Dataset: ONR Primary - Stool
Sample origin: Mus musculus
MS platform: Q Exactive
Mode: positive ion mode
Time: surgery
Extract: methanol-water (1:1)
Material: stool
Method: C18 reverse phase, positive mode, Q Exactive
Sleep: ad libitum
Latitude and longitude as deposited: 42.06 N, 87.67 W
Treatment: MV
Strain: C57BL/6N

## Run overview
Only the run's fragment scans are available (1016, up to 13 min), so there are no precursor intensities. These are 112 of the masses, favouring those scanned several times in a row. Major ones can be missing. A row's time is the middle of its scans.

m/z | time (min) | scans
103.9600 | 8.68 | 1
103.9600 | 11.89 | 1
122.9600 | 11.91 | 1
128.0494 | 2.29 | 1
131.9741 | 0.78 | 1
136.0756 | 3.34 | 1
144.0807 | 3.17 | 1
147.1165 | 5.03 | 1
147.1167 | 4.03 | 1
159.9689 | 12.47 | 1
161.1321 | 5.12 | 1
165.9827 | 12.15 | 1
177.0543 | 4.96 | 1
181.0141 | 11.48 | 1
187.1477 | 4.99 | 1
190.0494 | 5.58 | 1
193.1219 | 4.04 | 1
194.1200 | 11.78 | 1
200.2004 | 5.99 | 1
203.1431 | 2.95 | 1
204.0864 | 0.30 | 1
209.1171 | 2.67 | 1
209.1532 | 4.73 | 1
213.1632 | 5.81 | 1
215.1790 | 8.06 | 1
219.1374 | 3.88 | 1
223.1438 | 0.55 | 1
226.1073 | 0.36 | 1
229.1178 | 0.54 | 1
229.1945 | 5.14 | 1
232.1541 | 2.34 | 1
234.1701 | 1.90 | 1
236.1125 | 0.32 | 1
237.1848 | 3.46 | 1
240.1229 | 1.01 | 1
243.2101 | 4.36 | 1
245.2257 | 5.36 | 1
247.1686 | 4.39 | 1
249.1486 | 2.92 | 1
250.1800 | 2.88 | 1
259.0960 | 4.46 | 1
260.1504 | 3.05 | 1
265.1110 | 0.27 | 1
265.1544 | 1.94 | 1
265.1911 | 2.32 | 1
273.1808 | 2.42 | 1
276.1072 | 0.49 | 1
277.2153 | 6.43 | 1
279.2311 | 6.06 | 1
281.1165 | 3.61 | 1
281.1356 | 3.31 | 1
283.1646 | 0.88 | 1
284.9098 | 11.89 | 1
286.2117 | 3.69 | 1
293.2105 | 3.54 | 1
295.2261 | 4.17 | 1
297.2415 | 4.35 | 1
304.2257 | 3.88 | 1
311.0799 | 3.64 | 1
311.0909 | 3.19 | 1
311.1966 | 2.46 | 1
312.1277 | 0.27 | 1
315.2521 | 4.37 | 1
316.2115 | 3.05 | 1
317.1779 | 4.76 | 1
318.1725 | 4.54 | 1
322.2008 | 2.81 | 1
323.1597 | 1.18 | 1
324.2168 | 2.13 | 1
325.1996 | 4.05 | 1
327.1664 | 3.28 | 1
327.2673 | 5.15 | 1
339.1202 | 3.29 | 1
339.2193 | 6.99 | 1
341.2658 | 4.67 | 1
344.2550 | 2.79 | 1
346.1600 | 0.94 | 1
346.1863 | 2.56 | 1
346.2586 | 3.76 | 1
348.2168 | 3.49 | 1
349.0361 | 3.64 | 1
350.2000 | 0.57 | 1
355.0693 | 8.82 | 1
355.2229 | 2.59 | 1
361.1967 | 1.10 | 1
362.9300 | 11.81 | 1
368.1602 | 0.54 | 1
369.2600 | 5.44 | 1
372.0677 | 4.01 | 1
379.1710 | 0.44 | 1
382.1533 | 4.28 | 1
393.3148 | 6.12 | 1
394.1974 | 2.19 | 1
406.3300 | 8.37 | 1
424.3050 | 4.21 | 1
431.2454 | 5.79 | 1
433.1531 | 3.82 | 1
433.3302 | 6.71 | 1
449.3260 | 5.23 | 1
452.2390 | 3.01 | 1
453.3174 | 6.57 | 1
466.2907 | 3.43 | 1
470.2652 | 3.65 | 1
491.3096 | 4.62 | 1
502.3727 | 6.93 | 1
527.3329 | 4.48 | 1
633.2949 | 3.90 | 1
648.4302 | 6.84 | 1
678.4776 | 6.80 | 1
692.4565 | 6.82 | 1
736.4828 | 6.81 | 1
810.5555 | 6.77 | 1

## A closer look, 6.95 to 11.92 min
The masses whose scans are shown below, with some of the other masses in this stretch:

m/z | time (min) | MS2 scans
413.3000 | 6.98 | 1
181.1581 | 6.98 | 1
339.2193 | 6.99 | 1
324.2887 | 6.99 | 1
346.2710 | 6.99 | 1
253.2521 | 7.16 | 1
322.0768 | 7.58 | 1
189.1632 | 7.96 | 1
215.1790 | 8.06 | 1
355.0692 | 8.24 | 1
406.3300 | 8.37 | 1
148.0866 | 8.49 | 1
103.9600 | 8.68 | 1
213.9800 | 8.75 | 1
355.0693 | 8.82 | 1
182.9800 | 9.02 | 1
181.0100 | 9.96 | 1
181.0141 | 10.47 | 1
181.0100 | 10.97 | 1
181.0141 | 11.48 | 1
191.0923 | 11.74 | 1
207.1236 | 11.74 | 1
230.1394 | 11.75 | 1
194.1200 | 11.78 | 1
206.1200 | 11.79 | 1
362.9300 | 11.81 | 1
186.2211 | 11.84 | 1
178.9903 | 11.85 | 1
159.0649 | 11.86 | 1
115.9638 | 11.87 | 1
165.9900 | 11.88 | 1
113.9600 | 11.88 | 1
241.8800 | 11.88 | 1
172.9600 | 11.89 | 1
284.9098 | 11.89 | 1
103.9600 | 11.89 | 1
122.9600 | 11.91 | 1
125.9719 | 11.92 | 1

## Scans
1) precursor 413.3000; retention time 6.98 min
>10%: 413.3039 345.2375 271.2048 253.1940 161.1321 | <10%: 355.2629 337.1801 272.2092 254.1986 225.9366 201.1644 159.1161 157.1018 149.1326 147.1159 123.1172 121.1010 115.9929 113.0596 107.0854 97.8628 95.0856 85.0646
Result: Neutral losses: C5H8 to 345.2375. Candidate ion formulas, none certain: C22H41N2O5+, score 0.58. Top candidate: [M+H]+ of C22H40N2O5. Under C22H41N2O5+: fragment formulas: 345.2375 C17H33N2O5+, 271.2048 C19H27O+, 253.1940 C19H25+, 201.1644 C15H21+, 161.1321 C12H17+, 157.1018 C12H13+. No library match.

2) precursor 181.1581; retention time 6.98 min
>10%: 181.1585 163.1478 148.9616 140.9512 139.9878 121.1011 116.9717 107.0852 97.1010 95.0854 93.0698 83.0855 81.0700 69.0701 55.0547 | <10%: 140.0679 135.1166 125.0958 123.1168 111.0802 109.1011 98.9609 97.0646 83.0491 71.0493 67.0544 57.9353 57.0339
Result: Ion formula C12H21O+; adduct and structure open.
Assigned peaks: 181.1585 precursor | 163.1478 C12H19+ (H2O lost) | 121.1011 C9H13+ (C3H8O lost) | 111.0802 C7H11O+ (C5H10 lost) | 109.1011 C8H13+ (C4H8O lost) | 107.0852 C8H11+ (C4H10O lost) | 97.1010 C7H13+ (C5H8O lost) | 97.0646 C6H9O+ (C6H12 lost) | 95.0854 C7H11+ (C5H10O lost) | 93.0698 C7H9+ (C5H12O lost) | 83.0855 C6H11+ (C6H10O lost) | 81.0700 C6H9+ | 71.0493 C4H7O+ | 69.0701 C5H9+ | 55.0547 C4H7+

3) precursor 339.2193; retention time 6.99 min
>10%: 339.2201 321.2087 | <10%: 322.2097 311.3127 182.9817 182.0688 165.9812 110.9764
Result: Neutral losses: H2O to 321.2087. Candidate ion formulas, none certain: C16H35O5S+, score 0.09. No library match.

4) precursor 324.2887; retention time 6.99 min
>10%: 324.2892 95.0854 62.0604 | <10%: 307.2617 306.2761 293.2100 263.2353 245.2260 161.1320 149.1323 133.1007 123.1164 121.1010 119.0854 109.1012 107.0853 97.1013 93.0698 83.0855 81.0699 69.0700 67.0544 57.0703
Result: Lipid NAE 18:2 (C20H37NO2, [M+H]+); chains and positions are not fixed.
Assigned peaks: 324.2892 precursor | 307.2617 C20H35O2+ (NH3 lost) | 109.1012 C8H13+ | 95.0854 C7H11+ | 81.0699 C6H9+ | 67.0544 C5H7+ | 62.0604 C2H8NO+

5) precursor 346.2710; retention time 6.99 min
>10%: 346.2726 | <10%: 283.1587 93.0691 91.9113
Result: Appears at about the same time as scan 4, and together they fit one molecule, C20H37NO2, as [M+H]+ there and [M+Na]+ here. So this ion is probably C20H37NNaO2+.

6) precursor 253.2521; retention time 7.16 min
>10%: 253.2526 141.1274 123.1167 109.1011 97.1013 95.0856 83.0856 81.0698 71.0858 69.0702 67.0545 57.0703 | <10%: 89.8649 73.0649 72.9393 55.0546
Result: Ion formula C17H33O+; adduct and structure open.
Assigned peaks: 253.2526 precursor | 141.1274 C9H17O+ | 123.1167 C9H15+ | 109.1011 C8H13+ | 97.1013 C7H13+ | 95.0856 C7H11+ | 83.0856 C6H11+ | 81.0698 C6H9+ | 73.0649 C4H9O+ | 71.0858 C5H11+ | 69.0702 C5H9+ | 67.0545 C5H7+ | 57.0703 C4H9+ | 55.0546 C4H7+

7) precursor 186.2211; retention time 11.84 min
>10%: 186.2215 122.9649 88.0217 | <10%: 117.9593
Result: Best ion formula, uncertain: C12H28N+.

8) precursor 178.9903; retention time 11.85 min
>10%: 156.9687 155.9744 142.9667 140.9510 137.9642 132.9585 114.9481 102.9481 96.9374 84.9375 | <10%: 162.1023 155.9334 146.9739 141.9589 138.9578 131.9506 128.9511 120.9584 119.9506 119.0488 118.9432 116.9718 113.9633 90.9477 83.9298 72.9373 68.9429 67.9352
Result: Reads as inorganic or metal-containing ion.

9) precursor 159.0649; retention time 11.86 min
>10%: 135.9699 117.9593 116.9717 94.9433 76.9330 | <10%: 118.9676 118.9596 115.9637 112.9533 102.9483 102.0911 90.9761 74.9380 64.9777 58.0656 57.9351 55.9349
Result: Reads as inorganic or metal-containing ion.

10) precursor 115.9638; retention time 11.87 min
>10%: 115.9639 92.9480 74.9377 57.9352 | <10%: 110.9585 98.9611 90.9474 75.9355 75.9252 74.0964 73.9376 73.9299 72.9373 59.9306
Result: Reads as inorganic or metal-containing ion.

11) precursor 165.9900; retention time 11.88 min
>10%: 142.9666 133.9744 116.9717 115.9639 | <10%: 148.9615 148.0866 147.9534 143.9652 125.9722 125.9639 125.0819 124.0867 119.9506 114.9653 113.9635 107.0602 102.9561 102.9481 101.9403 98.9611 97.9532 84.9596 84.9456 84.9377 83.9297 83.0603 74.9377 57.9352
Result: Reads as inorganic or metal-containing ion.

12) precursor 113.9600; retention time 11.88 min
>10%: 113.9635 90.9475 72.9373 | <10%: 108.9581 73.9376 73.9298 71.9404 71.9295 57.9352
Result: Reads as inorganic or metal-containing ion.

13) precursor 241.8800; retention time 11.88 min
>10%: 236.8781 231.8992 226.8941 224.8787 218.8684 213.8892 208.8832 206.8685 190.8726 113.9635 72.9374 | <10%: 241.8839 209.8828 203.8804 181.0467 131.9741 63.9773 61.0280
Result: Reads as inorganic or metal-containing ion.

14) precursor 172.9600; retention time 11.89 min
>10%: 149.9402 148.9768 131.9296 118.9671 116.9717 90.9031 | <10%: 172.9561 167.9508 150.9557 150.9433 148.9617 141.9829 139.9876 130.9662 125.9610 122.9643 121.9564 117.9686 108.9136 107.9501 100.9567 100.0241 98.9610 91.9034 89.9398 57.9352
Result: Reads as inorganic or metal-containing ion.

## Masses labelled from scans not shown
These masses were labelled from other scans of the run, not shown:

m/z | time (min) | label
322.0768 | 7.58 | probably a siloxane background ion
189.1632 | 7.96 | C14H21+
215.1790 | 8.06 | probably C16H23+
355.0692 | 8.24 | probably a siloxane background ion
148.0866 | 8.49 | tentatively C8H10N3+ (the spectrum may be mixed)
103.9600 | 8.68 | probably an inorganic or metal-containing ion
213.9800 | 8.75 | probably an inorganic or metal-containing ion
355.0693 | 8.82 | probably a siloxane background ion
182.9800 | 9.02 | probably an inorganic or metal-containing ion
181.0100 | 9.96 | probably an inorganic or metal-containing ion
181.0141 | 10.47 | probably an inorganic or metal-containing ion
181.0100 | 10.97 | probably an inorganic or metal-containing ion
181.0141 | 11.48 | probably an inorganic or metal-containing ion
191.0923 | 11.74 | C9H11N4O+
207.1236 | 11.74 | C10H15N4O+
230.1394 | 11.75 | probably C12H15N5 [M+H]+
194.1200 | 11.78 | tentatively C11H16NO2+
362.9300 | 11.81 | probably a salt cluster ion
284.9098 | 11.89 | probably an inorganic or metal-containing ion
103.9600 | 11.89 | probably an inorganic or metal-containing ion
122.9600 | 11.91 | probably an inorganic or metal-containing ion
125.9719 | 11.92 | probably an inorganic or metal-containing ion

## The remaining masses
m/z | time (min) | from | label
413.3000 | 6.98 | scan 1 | unlabelled
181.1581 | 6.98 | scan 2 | C12H21O+
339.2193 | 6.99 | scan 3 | unlabelled
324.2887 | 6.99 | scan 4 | NAE 18:2, C20H37NO2 [M+H]+
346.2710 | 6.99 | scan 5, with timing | probably [M+Na]+ of the molecule that gives 324.2887 (NAE 18:2)
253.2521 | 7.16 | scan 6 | C17H33O+
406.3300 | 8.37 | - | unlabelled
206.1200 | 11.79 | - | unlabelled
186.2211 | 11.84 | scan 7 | tentatively C12H28N+
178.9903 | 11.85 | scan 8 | probably an inorganic or metal-containing ion
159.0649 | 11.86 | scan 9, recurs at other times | probably an inorganic or metal-containing ion (perhaps background, or a peak's tail)
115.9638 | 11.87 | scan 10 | probably an inorganic or metal-containing ion
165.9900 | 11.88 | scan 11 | probably an inorganic or metal-containing ion
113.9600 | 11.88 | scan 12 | probably an inorganic or metal-containing ion
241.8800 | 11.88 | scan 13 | probably an inorganic or metal-containing ion
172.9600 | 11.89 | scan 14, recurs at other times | probably an inorganic or metal-containing ion (perhaps background, or a peak's tail)

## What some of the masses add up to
- At 6.99 min, 2 masses probably come from one molecule, NAE 18:2 (C20H37NO2): 324.2887 [M+H]+ and 346.2710 [M+Na]+.